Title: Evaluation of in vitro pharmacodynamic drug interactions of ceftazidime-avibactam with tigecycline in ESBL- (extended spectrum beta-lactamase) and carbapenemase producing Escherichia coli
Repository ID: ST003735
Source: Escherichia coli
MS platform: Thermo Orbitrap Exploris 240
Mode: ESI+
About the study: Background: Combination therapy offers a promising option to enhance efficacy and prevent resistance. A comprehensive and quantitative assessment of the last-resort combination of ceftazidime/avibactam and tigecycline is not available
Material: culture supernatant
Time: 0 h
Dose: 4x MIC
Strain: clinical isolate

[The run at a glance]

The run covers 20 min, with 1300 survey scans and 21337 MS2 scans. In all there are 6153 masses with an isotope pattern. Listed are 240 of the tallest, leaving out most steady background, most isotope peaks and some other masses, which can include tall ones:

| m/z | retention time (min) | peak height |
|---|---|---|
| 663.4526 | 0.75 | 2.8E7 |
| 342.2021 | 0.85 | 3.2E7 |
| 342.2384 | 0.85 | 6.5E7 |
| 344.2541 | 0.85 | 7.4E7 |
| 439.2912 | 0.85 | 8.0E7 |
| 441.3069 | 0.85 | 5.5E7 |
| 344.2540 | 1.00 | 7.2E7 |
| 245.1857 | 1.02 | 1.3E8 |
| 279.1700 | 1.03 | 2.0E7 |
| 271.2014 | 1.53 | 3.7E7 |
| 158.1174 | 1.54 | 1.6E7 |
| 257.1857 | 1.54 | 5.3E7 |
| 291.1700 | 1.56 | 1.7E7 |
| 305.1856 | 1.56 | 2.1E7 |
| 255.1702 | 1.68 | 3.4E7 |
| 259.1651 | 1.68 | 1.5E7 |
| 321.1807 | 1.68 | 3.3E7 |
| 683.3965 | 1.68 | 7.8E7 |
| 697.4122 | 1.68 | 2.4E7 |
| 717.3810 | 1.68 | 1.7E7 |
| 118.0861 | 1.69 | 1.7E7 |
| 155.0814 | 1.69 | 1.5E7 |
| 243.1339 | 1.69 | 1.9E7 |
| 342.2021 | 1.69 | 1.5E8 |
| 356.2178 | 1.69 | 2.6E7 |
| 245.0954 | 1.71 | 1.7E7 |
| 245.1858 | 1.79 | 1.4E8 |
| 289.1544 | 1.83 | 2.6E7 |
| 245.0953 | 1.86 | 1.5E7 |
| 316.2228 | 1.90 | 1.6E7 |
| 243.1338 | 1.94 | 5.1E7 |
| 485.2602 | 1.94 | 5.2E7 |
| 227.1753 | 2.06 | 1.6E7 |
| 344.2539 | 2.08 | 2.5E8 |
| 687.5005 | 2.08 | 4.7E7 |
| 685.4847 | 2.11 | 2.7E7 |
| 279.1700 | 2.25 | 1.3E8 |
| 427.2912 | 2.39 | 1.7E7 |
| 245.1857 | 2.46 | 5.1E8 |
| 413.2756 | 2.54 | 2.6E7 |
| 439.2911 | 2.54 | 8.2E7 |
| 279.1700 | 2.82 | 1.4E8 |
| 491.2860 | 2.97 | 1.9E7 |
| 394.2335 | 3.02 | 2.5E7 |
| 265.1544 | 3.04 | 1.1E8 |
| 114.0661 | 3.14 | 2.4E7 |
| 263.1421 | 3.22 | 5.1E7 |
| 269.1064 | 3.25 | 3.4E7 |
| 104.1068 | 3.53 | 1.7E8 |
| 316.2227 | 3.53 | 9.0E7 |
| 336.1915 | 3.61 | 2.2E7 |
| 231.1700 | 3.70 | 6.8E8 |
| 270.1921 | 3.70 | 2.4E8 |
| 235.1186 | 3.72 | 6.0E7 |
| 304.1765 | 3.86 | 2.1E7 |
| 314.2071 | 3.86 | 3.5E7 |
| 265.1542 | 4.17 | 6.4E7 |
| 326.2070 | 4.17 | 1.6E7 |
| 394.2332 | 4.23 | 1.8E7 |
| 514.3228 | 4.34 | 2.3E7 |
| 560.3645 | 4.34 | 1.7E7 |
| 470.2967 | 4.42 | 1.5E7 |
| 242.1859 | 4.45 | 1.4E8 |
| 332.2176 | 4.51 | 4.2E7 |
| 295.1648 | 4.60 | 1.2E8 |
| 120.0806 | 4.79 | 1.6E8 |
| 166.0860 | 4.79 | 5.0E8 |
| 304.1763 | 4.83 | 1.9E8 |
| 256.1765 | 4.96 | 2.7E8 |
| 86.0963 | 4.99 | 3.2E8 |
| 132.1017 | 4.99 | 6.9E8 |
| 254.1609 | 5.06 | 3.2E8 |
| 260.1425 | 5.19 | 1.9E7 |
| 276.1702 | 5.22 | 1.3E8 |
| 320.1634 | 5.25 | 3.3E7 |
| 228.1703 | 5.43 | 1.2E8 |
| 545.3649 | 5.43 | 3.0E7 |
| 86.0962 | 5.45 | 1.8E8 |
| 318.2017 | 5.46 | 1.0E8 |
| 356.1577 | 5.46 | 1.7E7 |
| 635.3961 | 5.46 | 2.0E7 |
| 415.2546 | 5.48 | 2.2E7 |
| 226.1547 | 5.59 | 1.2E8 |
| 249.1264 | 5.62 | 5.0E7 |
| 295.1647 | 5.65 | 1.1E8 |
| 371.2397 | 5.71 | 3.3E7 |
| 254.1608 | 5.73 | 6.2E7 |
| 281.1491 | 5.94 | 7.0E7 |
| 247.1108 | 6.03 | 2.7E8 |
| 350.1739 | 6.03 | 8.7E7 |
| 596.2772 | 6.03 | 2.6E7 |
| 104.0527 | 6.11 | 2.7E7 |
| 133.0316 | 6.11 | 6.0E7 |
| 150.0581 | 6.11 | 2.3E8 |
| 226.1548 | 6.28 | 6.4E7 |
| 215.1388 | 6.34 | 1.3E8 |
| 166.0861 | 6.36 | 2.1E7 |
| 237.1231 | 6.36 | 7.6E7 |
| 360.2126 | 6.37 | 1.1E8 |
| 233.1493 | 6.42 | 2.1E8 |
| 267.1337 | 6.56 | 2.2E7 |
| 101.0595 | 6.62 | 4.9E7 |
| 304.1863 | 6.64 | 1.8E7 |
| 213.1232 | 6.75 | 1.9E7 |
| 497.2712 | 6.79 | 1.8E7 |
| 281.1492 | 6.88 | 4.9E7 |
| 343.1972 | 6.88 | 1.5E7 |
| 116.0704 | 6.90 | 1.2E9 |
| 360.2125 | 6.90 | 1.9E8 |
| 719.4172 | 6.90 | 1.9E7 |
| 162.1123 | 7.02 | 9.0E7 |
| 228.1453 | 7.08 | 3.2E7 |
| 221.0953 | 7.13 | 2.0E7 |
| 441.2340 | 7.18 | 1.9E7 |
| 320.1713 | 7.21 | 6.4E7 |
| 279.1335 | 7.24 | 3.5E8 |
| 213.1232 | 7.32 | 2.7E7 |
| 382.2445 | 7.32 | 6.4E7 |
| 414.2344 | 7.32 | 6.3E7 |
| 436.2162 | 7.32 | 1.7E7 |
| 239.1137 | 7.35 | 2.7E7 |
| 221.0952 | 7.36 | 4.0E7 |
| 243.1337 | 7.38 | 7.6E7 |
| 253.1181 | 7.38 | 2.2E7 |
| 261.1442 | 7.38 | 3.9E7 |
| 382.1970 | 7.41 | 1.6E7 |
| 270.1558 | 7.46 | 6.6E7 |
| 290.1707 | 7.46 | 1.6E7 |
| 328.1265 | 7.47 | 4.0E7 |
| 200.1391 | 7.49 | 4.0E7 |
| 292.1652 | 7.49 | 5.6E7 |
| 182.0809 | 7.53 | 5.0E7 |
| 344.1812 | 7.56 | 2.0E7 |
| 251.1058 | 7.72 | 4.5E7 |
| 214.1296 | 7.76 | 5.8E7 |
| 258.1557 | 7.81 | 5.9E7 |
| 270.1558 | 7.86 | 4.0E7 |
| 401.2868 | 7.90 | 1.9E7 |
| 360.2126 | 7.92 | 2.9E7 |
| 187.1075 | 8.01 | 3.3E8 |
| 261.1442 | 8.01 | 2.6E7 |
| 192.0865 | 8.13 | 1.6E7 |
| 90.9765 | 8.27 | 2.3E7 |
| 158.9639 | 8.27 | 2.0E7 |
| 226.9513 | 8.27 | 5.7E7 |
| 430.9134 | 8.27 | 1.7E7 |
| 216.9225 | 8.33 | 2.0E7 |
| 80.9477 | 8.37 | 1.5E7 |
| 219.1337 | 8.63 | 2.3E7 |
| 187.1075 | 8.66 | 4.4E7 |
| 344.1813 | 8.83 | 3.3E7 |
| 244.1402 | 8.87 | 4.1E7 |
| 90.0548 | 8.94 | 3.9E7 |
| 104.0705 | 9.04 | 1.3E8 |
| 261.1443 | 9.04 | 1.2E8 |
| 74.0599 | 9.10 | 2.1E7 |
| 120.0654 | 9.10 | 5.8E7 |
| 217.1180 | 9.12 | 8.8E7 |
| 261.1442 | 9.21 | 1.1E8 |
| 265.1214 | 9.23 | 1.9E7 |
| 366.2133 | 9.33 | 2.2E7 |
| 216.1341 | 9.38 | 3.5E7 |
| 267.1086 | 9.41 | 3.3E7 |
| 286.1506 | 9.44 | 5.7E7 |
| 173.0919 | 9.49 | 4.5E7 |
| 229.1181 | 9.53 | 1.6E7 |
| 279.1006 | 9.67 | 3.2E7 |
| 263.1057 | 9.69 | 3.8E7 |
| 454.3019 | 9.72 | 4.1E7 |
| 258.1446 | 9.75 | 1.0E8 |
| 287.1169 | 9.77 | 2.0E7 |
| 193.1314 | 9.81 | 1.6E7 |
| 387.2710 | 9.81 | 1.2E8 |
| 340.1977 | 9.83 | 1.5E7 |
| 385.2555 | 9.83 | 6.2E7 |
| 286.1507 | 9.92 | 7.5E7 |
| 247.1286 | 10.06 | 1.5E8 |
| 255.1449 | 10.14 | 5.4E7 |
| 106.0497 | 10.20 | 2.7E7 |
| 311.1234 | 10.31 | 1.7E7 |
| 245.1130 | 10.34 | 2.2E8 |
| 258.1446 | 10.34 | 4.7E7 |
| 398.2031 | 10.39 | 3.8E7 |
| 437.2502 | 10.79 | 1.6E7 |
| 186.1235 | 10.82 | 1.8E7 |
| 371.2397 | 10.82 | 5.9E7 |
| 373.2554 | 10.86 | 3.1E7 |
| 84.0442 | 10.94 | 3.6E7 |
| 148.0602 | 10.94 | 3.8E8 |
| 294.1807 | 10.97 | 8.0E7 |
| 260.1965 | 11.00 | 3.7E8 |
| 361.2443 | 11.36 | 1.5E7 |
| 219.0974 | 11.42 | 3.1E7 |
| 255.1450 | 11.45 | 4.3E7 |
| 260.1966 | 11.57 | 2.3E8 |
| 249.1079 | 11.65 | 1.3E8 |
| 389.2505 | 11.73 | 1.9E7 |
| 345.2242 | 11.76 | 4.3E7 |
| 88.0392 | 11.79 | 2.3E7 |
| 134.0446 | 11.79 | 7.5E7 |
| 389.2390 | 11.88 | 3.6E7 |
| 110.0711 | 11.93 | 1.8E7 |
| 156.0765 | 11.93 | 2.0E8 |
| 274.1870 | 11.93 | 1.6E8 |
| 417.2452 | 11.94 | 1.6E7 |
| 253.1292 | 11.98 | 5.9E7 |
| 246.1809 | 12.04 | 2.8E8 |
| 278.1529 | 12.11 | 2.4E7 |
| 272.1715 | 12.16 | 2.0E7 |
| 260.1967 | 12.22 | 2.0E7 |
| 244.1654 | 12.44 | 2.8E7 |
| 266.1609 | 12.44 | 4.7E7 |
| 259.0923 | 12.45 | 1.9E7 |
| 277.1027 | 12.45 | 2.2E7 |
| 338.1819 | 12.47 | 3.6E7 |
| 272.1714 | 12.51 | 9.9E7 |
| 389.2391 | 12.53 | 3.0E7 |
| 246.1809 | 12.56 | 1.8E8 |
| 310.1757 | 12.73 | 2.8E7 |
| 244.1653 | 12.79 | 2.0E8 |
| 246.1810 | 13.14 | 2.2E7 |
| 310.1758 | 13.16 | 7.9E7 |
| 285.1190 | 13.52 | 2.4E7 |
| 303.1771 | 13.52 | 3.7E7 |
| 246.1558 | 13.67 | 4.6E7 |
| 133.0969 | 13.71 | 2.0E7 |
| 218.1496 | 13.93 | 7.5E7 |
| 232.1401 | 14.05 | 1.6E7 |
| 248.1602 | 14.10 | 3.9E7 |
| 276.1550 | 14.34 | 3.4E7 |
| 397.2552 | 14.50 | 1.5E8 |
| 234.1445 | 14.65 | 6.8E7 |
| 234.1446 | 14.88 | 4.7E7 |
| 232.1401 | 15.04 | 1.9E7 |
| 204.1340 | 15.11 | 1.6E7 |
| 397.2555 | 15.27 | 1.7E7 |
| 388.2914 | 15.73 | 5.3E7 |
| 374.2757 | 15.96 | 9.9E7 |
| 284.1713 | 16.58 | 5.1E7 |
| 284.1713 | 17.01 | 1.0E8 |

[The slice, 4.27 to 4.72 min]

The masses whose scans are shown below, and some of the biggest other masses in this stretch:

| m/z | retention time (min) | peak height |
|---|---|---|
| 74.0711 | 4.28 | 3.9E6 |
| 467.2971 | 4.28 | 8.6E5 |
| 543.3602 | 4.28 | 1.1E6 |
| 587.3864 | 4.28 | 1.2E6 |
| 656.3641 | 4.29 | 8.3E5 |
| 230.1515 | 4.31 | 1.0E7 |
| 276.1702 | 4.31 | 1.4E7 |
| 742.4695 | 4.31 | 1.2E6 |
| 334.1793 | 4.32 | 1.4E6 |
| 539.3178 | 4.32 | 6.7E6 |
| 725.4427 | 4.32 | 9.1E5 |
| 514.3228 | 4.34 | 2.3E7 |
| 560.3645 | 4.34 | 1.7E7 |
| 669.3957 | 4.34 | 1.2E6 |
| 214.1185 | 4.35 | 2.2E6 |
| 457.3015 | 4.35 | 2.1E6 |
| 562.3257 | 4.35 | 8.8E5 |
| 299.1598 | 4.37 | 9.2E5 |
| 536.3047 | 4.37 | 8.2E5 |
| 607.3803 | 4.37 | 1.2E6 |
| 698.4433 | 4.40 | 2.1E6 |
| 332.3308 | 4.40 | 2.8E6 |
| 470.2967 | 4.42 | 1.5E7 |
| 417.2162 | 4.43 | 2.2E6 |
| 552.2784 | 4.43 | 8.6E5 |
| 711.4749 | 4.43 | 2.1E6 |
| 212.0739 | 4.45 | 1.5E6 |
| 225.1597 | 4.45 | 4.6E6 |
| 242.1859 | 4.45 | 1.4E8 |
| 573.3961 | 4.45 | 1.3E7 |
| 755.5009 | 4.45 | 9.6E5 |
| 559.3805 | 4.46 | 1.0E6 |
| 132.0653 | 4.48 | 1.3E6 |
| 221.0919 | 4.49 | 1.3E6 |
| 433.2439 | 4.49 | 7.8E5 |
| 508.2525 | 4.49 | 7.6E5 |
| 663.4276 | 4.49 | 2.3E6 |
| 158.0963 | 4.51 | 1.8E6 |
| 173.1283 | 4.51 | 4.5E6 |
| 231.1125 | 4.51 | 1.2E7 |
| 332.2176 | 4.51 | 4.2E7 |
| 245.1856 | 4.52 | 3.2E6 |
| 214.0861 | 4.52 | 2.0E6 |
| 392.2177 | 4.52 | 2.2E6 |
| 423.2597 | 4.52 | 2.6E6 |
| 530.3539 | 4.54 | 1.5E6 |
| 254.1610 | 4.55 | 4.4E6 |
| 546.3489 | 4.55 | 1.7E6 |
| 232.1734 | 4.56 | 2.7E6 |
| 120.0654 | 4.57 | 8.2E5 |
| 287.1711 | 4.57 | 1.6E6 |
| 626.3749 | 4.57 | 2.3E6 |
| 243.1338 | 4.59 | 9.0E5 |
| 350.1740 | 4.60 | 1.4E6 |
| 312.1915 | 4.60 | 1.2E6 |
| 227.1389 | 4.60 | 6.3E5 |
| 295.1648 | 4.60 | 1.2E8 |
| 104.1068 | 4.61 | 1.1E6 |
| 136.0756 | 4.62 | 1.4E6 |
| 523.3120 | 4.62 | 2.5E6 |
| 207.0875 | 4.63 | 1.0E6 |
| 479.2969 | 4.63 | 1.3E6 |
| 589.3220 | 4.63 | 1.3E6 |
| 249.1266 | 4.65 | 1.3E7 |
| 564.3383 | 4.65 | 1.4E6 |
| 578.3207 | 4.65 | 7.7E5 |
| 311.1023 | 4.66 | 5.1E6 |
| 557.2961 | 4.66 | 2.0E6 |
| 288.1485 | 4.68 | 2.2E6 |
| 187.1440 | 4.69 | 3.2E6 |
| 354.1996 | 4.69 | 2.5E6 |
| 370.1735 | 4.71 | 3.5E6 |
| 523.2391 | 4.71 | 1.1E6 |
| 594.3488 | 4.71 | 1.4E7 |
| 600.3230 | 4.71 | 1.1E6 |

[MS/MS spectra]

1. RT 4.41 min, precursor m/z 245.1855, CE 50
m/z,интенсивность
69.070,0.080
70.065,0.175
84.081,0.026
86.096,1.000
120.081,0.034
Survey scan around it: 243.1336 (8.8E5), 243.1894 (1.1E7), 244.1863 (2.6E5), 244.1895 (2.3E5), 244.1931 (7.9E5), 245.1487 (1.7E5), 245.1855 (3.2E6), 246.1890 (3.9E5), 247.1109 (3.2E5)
Tentatively H-Leu-Ile-OH, CCC(C)C(NC(=O)C(N)CC(C)C)C(=O)O or a related isomer (C12H24N2O3, [M+H]+).
Peak formulas, by exact mass:
86.096 = C5H12N+
70.065 = C4H8N+
69.070 = C5H9+

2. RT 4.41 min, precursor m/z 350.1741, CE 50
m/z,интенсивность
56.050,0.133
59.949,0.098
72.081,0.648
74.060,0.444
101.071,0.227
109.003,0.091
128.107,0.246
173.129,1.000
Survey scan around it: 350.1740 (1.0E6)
Tentatively Thr-Val-Met, CSCCC(NC(=O)C(NC(=O)C(N)C(C)O)C(C)C)C(=O)O or a related isomer (C14H27N3O5S, [M+H]+). Likely class: Carboxylic acids and derivatives.
Peak formulas, by exact mass:
173.129 = C8H17N2O2+
128.107 = C7H14NO+
109.003 = C4HN2O2+
101.071 = C4H9N2O+
74.060 = C3H8NO+
72.081 = C4H10N+
56.050 = C3H6N+

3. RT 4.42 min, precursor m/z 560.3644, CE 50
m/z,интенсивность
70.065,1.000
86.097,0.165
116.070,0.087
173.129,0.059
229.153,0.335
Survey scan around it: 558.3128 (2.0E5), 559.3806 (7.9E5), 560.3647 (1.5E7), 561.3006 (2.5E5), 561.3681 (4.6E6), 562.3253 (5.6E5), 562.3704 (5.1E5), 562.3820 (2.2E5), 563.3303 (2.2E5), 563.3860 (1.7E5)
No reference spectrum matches. Formula: undetermined. Low-mass fragments fit 116.070 C5H10NO2+, 86.097 C5H12N+, 70.065 C4H8N+.

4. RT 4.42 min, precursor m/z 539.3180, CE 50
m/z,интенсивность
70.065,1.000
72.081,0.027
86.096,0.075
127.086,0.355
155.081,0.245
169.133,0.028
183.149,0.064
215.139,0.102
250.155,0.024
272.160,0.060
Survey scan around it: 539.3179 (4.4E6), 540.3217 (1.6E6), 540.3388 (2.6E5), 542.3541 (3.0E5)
Tentatively CCC(C)C(NC(=O)C1CCCN1C(=O)CN)C(=O)NCC(=O)N1CCCC1C(=O)NC(C(=O)O)C(C)C or a related isomer (C25H42N6O7, [M+H]+).
Candidates for C25H42N6O7 [M+H]+, with the chance of each:
CCC(C)C(NC(=O)C1CCCN1C(=O)CN)C(=O)NCC(=O)N1CCCC1C(=O)NC(C(=O)O)C(C)C: 0.24
CC(C)CC(NC(=O)C1CCCN1C(=O)CN)C(=O)NCC(=O)N1CCCC1C(=O)NC(C(=O)O)C(C)C (in silico): 0.05
other: 0.71
Peak formulas, by exact mass:
272.160 = C12H22N3O4+
215.139 = C10H19N2O3+
183.149 = C10H19N2O+
155.081 = C7H11N2O2+
127.086 = C6H11N2O+
86.096 = C5H12N+
70.065 = C4H8N+

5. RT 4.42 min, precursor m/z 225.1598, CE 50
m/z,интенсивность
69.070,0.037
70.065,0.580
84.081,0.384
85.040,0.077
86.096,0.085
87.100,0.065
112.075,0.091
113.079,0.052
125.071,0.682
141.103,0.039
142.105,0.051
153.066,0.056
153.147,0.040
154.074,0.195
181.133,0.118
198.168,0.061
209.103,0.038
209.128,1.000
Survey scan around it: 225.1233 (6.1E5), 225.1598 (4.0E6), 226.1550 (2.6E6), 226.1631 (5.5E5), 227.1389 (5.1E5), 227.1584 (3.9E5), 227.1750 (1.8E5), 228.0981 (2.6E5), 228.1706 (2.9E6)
C12H21N2O2+; most likely C12H20N2O2 as [M+H]+. No structure assigned.
Candidates for C12H20N2O2 [M+H]+, with the chance of each:
CCC(C)CC1NC(=O)C2CCCN2C1=O: 0.35
CC(C)CC1NC(=O)C2CCCCN2C1=O: 0.15
Prolyldiketopiperazine B, CC(C)CCC1NC(=O)C2CCCN2C1=O: 0.04
other: 0.46
Peak formulas, by exact mass:
209.128 = C11H17N2O2+ (CH4 lost)
181.133 = C10H17N2O+ (C2H4O lost)
154.074 = C7H10N2O2+•
153.066 = C7H9N2O2+ (C5H12 lost)
125.071 = C6H9N2O+
112.075 = C6H10NO+
86.096 = C5H12N+
85.040 = C3H5N2O+
84.081 = C5H10N+
70.065 = C4H8N+

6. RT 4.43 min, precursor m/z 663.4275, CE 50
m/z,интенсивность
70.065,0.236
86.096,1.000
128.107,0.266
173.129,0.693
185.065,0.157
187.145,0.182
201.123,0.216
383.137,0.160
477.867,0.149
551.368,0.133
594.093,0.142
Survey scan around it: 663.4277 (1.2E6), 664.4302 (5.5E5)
Ion formula probably C30H59N6O10+.
Candidates for C15H29N3O5 [2M+H]+, with the chance of each:
Thr-Val-Leu, CC(C)CC(NC(=O)C(NC(=O)C(N)C(C)O)C(C)C)C(=O)O: 0.12
other: 0.88
Peak formulas, by exact mass:
551.368 = C28H49N5O6+•
201.123 = C9H17N2O3+
185.065 = C5H13O7+
173.129 = C8H17N2O2+
128.107 = C7H14NO+
86.096 = C5H12N+
70.065 = C4H8N+

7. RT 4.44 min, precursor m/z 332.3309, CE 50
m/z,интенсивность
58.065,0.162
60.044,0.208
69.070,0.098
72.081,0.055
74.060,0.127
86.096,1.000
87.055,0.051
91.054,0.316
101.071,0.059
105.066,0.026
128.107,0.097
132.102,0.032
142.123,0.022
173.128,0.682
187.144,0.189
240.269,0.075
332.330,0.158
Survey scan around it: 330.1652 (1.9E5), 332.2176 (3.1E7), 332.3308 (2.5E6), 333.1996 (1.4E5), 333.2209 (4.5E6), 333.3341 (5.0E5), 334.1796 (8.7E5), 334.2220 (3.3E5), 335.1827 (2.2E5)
[M]+ of C23H42N; probably Benzyl-dimethyl-tetradecylammonium, CCCCCCCCCCCCCC[N+](C)(C)Cc1ccccc1 or a near isomer. The spectrum may be mixed.
Peak formulas, by exact mass:
332.330 = C23H42N+ precursor
240.269 = C16H34N+ (C7H8 lost)
91.054 = C7H7+
86.096 = C5H12N+
72.081 = C4H10N+
69.070 = C5H9+
58.065 = C3H8N+

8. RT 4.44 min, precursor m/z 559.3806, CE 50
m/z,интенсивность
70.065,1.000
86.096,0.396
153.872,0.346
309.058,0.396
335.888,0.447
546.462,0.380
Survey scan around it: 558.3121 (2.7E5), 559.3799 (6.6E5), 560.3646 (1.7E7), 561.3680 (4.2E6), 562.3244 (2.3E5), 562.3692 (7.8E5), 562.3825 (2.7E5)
Ion formula probably C26H51N6O7+. A better scan would help confirm this. Some main peaks are unassigned, so the spectrum may be mixed.

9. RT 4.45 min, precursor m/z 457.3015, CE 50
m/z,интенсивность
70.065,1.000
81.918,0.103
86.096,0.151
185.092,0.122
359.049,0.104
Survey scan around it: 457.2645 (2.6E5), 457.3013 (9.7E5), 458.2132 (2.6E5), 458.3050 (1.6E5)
Ion formula probably C22H41N4O6+.
Peak formulas, by exact mass:
185.092 = C8H13N2O3+
86.096 = C5H12N+
70.065 = C4H8N+

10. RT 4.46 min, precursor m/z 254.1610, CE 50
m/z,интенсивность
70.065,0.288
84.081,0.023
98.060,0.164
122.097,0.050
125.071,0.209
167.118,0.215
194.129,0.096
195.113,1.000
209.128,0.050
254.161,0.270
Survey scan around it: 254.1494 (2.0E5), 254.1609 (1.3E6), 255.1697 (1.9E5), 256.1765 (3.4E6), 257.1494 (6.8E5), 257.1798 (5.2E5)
Tentatively Verpacamide A, NC(N)=NCCCC1NC(=O)C2CCCN2C1=O or a related isomer (C11H19N5O2, [M+H]+). Likely class: Carboxylic acids and derivatives.
Peak formulas, by exact mass:
254.161 = C11H20N5O2+ precursor
195.113 = C10H15N2O2+ (CH5N3 lost)
194.129 = C10H16N3O+ (CH4N2O lost)
167.118 = C9H15N2O+ (C2H5N3O lost)
125.071 = C6H9N2O+
122.097 = C8H12N+
98.060 = C5H8NO+
70.065 = C4H8N+

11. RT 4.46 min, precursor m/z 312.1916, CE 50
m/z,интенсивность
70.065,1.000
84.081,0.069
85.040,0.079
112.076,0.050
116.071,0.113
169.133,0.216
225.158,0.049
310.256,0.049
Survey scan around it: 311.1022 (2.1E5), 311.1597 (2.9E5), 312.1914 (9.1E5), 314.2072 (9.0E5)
Tentatively Pro-Val-Pro, CC(C)C(NC(=O)C1CCCN1)C(=O)N1CCCC1C(=O)O or a related isomer (C15H25N3O4, [M+H]+).
Peak formulas, by exact mass:
169.133 = C9H17N2O+
116.071 = C5H10NO2+
112.076 = C6H10NO+
85.040 = C3H5N2O+
84.081 = C5H10N+
70.065 = C4H8N+

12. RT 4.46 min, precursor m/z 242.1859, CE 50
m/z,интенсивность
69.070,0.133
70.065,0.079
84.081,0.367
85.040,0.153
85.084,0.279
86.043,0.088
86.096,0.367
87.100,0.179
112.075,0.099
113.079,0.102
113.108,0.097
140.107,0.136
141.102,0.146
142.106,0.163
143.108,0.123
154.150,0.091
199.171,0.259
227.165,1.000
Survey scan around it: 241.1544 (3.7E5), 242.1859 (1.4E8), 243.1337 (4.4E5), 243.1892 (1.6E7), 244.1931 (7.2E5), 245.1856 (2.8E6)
Appears at about the same time as scan 5, and together they fit one molecule, C12H20N2O2, as [M+H]+ there and [M+NH4]+ here. The ion is then C12H24N3O2+.

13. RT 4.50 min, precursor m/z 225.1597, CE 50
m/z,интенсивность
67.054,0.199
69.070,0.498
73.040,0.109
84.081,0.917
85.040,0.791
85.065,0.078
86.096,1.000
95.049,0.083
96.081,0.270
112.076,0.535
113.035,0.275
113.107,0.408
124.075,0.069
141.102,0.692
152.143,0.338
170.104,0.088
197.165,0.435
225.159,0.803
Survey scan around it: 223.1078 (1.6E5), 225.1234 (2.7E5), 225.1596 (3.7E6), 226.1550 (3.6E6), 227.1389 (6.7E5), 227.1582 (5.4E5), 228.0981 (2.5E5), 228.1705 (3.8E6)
C12H21N2O2+; most likely C12H20N2O2 as [M+H]+. No structure assigned.
Peak formulas, by exact mass:
225.159 = C12H21N2O2+ precursor
197.165 = C11H21N2O+ (CO lost)
152.143 = C10H18N+ (C2H3NO2 lost)
141.102 = C7H13N2O+ (C5H8O lost)
124.075 = C7H10NO+
113.107 = C6H13N2+
113.035 = C4H5N2O2+
112.076 = C6H10NO+
96.081 = C6H10N+
95.049 = C6H7O+
86.096 = C5H12N+
85.065 = C5H9O+
85.040 = C3H5N2O+
84.081 = C5H10N+
73.040 = C2H5N2O+
69.070 = C5H9+
67.054 = C5H7+

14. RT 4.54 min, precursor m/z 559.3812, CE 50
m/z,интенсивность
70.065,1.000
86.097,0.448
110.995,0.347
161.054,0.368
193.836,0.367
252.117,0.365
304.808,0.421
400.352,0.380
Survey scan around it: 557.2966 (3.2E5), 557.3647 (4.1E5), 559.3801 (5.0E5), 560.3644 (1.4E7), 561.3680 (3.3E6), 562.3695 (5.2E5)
C26H51N6O7+; most likely C26H47N5O7 as [M+NH4]+. No structure assigned. A better scan would help confirm this.
Peak formulas, by exact mass:
400.352 = C22H46N3O3+
110.995 = C4HNO3+•
86.097 = C5H12N+
70.065 = C4H8N+

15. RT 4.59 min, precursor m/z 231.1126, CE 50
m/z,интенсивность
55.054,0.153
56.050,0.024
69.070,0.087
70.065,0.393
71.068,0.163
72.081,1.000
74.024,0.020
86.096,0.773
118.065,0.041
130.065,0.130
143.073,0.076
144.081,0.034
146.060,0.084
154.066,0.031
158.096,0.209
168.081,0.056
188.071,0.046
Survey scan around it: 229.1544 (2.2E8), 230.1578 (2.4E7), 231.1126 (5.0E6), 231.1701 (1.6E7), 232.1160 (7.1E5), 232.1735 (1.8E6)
[M+H]+ of C13H14N2O2, probably Tetrahydroharman-3-carboxylic acid, CC1NC(C(=O)O)Cc2c1[nH]c1ccccc21. The spectrum may be mixed.
Candidates for C13H14N2O2 [M+H]+, with the chance of each:
Tetrahydroharman-3-carboxylic acid, CC1NC(C(=O)O)Cc2c1[nH]c1ccccc21: 0.75
CC1c2c([nH]c3ccccc23)CNC1C(=O)O: 0.04
other: 0.21
Peak formulas, by exact mass:
188.071 = C11H10NO2+ (C2H5N lost)
168.081 = C12H10N+ (CH5NO2 lost)
158.096 = C11H12N+ (C2H3NO2 lost)
146.060 = C9H8NO+ (C4H7NO lost)
130.065 = C9H8N+ indolylmethyl (quinolinium)
118.065 = C8H8N+
72.081 = C4H10N+
70.065 = C4H8N+
69.070 = C5H9+
55.054 = C4H7+

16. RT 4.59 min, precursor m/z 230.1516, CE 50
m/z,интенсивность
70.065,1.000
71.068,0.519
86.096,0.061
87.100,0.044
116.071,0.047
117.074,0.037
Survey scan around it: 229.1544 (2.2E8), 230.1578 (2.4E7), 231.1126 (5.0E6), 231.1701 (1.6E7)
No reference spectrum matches. Formula: undetermined. Low-mass fragments fit 86.096 C5H12N+, 70.065 C4H8N+. The spectrum may be mixed.

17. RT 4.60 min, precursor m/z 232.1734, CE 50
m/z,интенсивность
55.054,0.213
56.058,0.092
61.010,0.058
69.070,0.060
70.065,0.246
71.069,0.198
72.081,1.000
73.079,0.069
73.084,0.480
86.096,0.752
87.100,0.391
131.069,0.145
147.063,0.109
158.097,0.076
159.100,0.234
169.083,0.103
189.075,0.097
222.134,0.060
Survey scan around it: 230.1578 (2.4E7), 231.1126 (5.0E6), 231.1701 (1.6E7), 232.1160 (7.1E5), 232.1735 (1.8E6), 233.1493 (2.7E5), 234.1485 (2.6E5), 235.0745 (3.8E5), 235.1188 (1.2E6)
Tentatively ValylIsoleucine, CCC(C)C(NC(=O)C(N)C(C)C)C(=O)O or a related isomer (C11H22N2O3, [M+H]+). The selected precursor is its M+1 isotope peak.

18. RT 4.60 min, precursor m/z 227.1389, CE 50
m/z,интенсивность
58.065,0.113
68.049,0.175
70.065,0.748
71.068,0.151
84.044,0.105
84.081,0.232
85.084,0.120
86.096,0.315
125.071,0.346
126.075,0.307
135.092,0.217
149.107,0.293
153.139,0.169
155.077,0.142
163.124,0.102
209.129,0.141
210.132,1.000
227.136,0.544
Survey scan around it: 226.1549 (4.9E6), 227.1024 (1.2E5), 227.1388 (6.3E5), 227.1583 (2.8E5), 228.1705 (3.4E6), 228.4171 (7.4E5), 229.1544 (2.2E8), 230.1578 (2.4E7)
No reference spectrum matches. Formula: undetermined. Losses from the precursor: H2O to 209.129, CH2O2 + H2O to 163.124, C2H2O3 to 153.139. Low-mass fragments fit 149.107 C9H13N2+, 135.092 C8H11N2+, 125.071 C6H9N2O+, 86.096 C5H12N+, 84.081 C5H10N+, 84.044 C4H6NO+, 70.065 C4H8N+, 68.049 C4H6N+, 58.065 C3H8N+.

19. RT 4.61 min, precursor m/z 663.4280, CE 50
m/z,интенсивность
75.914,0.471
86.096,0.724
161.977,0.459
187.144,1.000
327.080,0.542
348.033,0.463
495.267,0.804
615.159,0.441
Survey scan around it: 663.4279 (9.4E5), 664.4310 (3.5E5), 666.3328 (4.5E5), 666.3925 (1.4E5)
C30H59N6O10+; most likely C15H29N3O5 as [2M+H]+. No structure assigned. Another ion of the same compound would help confirm this.
Peak formulas, by exact mass:
495.267 = C20H39N4O10+
187.144 = C9H19N2O2+
86.096 = C5H12N+

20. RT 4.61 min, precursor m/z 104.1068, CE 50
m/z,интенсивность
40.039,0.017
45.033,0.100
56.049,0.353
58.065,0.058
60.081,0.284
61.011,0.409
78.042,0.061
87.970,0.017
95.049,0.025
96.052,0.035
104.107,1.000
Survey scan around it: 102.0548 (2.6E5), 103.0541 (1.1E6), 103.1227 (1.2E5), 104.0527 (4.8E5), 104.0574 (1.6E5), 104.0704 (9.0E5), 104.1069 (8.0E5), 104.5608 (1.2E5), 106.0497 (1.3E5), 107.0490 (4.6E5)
[M]+ of C5H14NO, probably Choline, C[N+](C)(C)CCO. The spectrum may be mixed.
Candidates for C5H14NO [M]+, with the chance of each:
Choline, C[N+](C)(C)CCO: 0.85
other: 0.15
Peak formulas, by exact mass:
104.107 = C5H14NO+ precursor
60.081 = C3H10N+ protonated trimethylamine
58.065 = C3H8N+ dimethyliminium
56.049 = C3H6N+
45.033 = C2H5O+ (C3H9N lost)

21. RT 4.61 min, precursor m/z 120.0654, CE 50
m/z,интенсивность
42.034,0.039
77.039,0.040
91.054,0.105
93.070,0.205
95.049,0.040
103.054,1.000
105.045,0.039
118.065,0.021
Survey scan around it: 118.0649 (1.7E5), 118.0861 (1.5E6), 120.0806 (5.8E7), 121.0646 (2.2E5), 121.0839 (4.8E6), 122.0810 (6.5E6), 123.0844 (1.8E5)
The ion is C4H10NO3+. A better scan would help confirm this. The spectrum may be mixed.

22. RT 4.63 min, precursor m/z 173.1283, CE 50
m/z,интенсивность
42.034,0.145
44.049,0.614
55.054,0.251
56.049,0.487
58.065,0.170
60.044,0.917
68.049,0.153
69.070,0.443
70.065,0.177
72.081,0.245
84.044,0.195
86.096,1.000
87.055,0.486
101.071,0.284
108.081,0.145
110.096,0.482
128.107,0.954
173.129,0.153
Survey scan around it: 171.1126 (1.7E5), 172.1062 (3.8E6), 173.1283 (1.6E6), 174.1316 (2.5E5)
C8H17N2O2+; most likely C8H16N2O2 as [M+H]+. No structure assigned.
Peak formulas, by exact mass:
173.129 = C8H17N2O2+ precursor
128.107 = C7H14NO+ (CH3NO lost)
110.096 = C7H12N+ (CH5NO2 lost)
108.081 = C7H10N+
101.071 = C4H9N2O+ (C4H8O lost)
87.055 = C3H7N2O+ (C5H10O lost)
86.096 = C5H12N+ (C3H5NO2 lost)
84.044 = C4H6NO+ (C4H11NO lost)
72.081 = C4H10N+
70.065 = C4H8N+
69.070 = C5H9+
68.049 = C4H6N+
60.044 = C2H6NO+
58.065 = C3H8N+
56.049 = C3H6N+
55.054 = C4H7+
44.049 = C2H6N+
42.034 = C2H4N+

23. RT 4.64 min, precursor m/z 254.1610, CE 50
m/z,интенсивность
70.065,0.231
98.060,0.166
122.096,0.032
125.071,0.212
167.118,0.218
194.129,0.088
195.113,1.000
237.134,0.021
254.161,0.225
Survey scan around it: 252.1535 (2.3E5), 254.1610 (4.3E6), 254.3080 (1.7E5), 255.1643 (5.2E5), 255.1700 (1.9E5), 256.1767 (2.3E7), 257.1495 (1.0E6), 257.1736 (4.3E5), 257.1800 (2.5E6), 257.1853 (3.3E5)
Tentatively Verpacamide A, NC(N)=NCCCC1NC(=O)C2CCCN2C1=O or a related isomer (C11H19N5O2, [M+H]+).
Peak formulas, by exact mass:
254.161 = C11H20N5O2+ precursor
195.113 = C10H15N2O2+ (CH5N3 lost)
194.129 = C10H16N3O+ (CH4N2O lost)
167.118 = C9H15N2O+ (C2H5N3O lost)
125.071 = C6H9N2O+
98.060 = C5H8NO+
70.065 = C4H8N+

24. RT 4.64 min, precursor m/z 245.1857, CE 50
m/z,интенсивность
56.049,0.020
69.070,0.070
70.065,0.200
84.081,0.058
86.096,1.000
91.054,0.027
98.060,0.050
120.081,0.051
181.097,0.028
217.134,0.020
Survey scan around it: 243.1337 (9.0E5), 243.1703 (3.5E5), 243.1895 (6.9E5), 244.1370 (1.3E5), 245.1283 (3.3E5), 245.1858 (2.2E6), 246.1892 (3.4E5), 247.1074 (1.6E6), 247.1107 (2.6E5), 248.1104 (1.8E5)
Tentatively H-Leu-Ile-OH, CCC(C)C(NC(=O)C(N)CC(C)C)C(=O)O or a related isomer (C12H24N2O3, [M+H]+).
Peak formulas, by exact mass:
120.081 = C8H10N+
98.060 = C5H8NO+
86.096 = C5H12N+
84.081 = C5H10N+
70.065 = C4H8N+
69.070 = C5H9+

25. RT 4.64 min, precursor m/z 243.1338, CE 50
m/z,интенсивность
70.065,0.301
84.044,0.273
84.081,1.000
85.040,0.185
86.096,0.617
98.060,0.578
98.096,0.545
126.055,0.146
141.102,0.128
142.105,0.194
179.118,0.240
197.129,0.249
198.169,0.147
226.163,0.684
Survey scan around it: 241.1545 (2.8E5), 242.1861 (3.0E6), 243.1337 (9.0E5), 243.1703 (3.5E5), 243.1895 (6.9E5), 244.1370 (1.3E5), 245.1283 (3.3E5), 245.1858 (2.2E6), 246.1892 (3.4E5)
C11H19N2O4+; most likely C11H18N2O4 as [M+H]+. No structure assigned. The spectrum may be mixed.
Peak formulas, by exact mass:
197.129 = C10H17N2O2+ (CH2O2 lost)
179.118 = C10H15N2O+ (CH2O2 + H2O lost)
141.102 = C7H13N2O+
126.055 = C6H8NO2+
98.096 = C6H12N+
98.060 = C5H8NO+
86.096 = C5H12N+
85.040 = C3H5N2O+
84.081 = C5H10N+
84.044 = C4H6NO+
70.065 = C4H8N+

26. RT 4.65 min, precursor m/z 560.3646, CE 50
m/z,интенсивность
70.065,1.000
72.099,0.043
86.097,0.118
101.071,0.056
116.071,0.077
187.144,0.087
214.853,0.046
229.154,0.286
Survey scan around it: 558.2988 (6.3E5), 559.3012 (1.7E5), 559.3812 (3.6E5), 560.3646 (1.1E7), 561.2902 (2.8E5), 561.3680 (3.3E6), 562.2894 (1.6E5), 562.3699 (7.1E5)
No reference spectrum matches. Candidate ion formulas, none certain: C26H50N5O8+, score 0.14. Low-mass fragments fit 116.071 C5H10NO2+, 101.071 C4H9N2O+, 86.097 C5H12N+, 70.065 C4H8N+.

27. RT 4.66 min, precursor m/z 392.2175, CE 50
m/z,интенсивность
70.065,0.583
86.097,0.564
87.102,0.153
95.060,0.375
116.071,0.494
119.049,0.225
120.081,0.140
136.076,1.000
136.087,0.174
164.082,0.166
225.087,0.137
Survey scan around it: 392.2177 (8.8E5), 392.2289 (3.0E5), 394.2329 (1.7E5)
Tentatively Tyr-Ile-Pro, CCC(C)C(NC(=O)C(N)Cc1ccc(O)cc1)C(=O)N1CCCC1C(=O)O or a related isomer (C20H29N3O5, [M+H]+). Likely class: Carboxylic acids and derivatives.
Candidates for C20H29N3O5 [M+H]+, with the chance of each:
Tyr-Ile-Pro, CCC(C)C(NC(=O)C(N)Cc1ccc(O)cc1)C(=O)N1CCCC1C(=O)O: 0.24
Tyr-Leu-Pro, CC(C)CC(NC(=O)C(N)Cc1ccc(O)cc1)C(=O)N1CCCC1C(=O)O: 0.05
Leu-Tyr-Pro, CC(C)CC(N)C(=O)NC(Cc1ccc(O)cc1)C(=O)N1CCCC1C(=O)O: 0.03
Ile-Tyr-Pro, CCC(C)C(N)C(=O)NC(Cc1ccc(O)cc1)C(=O)N1CCCC1C(=O)O: 0.03
other: 0.65
Peak formulas, by exact mass:
225.087 = C10H13N2O4+
164.082 = C8H10N3O+
136.087 = C7H10N3+
136.076 = C8H10NO+
120.081 = C8H10N+
119.049 = C8H7O+
116.071 = C5H10NO2+
95.060 = C5H7N2+
86.097 = C5H12N+
70.065 = C4H8N+

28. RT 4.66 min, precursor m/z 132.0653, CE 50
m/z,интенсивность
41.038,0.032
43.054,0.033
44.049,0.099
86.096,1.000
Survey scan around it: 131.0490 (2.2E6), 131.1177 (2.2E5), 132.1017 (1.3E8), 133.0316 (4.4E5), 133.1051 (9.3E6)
The ion is C5H10NO3+. A better scan would help confirm this. Some main peaks are unassigned, so the spectrum may be mixed. The spectrum may be mixed.

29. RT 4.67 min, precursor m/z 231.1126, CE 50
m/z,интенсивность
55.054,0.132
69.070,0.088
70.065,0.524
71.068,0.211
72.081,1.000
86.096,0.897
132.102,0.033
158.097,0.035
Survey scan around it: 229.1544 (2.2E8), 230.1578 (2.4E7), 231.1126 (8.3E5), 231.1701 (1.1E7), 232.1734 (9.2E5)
[M+H]+ of C13H14N2O2, probably Tetrahydroharman-3-carboxylic acid, CC1NC(C(=O)O)Cc2c1[nH]c1ccccc21. The spectrum may be mixed.
Candidates for C13H14N2O2 [M+H]+, with the chance of each:
Tetrahydroharman-3-carboxylic acid, CC1NC(C(=O)O)Cc2c1[nH]c1ccccc21: 0.83
other: 0.17
Peak formulas, by exact mass:
72.081 = C4H10N+
70.065 = C4H8N+
69.070 = C5H9+
55.054 = C4H7+

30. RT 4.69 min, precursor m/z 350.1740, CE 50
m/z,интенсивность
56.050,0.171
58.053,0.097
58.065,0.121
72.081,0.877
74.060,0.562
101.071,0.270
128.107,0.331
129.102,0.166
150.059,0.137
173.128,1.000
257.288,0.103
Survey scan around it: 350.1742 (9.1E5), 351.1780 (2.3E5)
Tentatively Thr-Val-Met, CSCCC(NC(=O)C(NC(=O)C(N)C(C)O)C(C)C)C(=O)O or a related isomer (C14H27N3O5S, [M+H]+).
Peak formulas, by exact mass:
173.128 = C8H17N2O2+
129.102 = C6H13N2O+
128.107 = C7H14NO+
101.071 = C4H9N2O+
74.060 = C3H8NO+
72.081 = C4H10N+
58.065 = C3H8N+
56.050 = C3H6N+

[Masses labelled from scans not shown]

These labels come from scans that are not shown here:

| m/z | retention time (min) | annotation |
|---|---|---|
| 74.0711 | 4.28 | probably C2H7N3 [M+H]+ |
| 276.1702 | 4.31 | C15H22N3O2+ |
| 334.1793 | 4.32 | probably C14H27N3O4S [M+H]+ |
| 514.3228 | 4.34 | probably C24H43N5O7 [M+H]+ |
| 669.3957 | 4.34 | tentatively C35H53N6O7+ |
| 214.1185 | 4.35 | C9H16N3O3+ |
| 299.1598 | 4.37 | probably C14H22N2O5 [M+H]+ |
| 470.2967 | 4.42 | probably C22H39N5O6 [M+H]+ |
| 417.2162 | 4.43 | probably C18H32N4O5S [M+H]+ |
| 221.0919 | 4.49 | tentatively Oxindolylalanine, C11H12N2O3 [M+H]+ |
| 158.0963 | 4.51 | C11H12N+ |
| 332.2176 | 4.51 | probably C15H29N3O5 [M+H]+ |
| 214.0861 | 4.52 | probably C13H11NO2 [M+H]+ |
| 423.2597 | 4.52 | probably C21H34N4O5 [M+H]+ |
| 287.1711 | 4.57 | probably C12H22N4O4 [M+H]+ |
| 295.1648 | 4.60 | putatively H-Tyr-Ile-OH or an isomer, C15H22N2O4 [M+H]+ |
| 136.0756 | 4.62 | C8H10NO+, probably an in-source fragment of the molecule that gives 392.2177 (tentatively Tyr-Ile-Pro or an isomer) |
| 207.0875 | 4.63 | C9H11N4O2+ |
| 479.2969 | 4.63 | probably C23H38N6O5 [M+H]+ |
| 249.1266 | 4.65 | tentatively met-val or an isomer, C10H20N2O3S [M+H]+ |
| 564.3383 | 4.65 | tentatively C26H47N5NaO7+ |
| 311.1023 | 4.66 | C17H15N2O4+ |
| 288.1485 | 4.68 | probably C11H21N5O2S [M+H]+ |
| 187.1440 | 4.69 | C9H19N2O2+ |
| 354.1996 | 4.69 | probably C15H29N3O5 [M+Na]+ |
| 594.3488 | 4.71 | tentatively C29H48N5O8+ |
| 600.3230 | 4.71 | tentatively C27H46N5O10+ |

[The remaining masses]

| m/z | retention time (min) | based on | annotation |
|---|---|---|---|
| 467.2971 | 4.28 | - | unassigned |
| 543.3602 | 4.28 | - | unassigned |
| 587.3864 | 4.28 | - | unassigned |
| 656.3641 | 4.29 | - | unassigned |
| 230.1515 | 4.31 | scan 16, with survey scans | probably an isotope peak of 229.1543 |
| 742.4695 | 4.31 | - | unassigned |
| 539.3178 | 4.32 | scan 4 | tentatively CCC(C)C(NC(=O)C1CCCN1C(=O)CN)C(=O)NCC(=O)N1CCCC1C(=O)NC(C(=O)O)C(C)C or an isomer, C25H42N6O7 [M+H]+ |
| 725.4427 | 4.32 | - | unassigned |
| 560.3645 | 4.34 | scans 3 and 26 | unassigned |
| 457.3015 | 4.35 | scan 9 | tentatively C22H41N4O6+ |
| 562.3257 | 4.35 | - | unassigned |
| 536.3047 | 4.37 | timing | probably [M+Na]+ of the molecule that gives 514.3228 (C24H43N5O7) |
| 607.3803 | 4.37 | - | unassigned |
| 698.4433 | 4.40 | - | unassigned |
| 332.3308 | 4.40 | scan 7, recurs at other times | likely Benzyl-dimethyl-tetradecylammonium or an isomer, C23H42N [M]+ (the spectrum may be mixed), usually a lab contaminant (perhaps background, or a peak's tail) |
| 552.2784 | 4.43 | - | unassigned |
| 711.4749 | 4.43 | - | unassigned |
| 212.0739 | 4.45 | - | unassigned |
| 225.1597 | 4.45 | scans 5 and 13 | probably C12H20N2O2 [M+H]+ |
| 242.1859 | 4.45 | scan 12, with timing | probably [M+NH4]+ of the molecule that gives 225.1597 (C12H20N2O2) |
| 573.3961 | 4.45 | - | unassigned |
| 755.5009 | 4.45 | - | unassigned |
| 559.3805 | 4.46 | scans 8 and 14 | probably C26H47N5O7 [M+NH4]+ |
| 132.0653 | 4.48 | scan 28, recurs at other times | probably C5H10NO3+ (the spectrum may be mixed) (perhaps background, or a peak's tail) |
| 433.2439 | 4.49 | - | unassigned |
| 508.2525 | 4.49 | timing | probably [M+K]+ of the molecule that gives 470.2967 (C22H39N5O6) |
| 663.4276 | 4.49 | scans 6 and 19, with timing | probably [2M+H]+ of the molecule that gives 332.2176 (C15H29N3O5) |
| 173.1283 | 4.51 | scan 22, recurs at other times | probably C8H16N2O2 [M+H]+ (perhaps background, or a peak's tail) |
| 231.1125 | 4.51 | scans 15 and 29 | likely Tetrahydroharman-3-carboxylic acid, C13H14N2O2 [M+H]+ (the spectrum may be mixed) |
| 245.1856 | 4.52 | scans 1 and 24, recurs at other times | tentatively H-Leu-Ile-OH or an isomer, C12H24N2O3 [M+H]+ (perhaps background, or a peak's tail) |
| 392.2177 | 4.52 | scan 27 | tentatively Tyr-Ile-Pro or an isomer, C20H29N3O5 [M+H]+ |
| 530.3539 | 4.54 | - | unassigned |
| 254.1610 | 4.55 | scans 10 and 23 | tentatively Verpacamide A or an isomer, C11H19N5O2 [M+H]+ |
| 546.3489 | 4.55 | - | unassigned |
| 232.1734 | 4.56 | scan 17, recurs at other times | perhaps an isotope peak of C11H23N2O3+ (perhaps background, or a peak's tail) |
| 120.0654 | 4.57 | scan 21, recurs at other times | probably C4H10NO3+ (the spectrum may be mixed) (perhaps background, or a peak's tail) |
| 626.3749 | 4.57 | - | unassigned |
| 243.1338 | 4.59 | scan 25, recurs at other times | probably C11H18N2O4 [M+H]+ (the spectrum may be mixed) (perhaps background, or a peak's tail) |
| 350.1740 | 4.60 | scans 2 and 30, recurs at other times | tentatively Thr-Val-Met or an isomer, C14H27N3O5S [M+H]+ (perhaps background, or a peak's tail) |
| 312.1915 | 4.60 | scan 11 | tentatively Pro-Val-Pro or an isomer, C15H25N3O4 [M+H]+ |
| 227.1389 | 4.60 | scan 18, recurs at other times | unassigned (perhaps background, or a peak's tail) |
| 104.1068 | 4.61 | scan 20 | likely Choline, C5H14NO [M]+ (the spectrum may be mixed) |
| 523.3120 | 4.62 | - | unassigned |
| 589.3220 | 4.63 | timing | probably [2M+H]+ of the molecule that gives 295.1648 (putatively H-Tyr-Ile-OH or an isomer) |
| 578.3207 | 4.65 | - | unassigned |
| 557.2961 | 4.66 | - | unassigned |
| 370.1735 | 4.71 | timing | probably [M+K]+ of the molecule that gives 354.1996 (C15H29N3O5) |
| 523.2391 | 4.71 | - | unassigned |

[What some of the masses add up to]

- At 4.34 min, 2 masses probably come from one molecule, C24H43N5O7: 514.3228 [M+H]+ and 536.3047 [M+Na]+.
- At 4.42 min, 2 masses probably come from one molecule, C22H39N5O6: 470.2967 [M+H]+ and 508.2525 [M+K]+.
- At 4.45 min, 2 masses probably come from one molecule, C12H20N2O2: 225.1597 [M+H]+ and 242.1859 [M+NH4]+.
- At 4.51 min, 2 masses probably come from one molecule, C15H29N3O5: 332.2176 [M+H]+ and 663.4276 [2M+H]+.
- At 4.52 min, 2 masses probably come from one molecule, tentatively Tyr-Ile-Pro or an isomer (C20H29N3O5): 392.2177 [M+H]+ and 136.0756 fragment.
- At 4.60 min, 2 masses probably come from one molecule, putatively H-Tyr-Ile-OH or an isomer (C15H22N2O4): 295.1648 [M+H]+ and 589.3220 [2M+H]+.
- At 4.69 min, 2 masses probably come from one molecule, C15H29N3O5: 354.1996 [M+Na]+ and 370.1735 [M+K]+.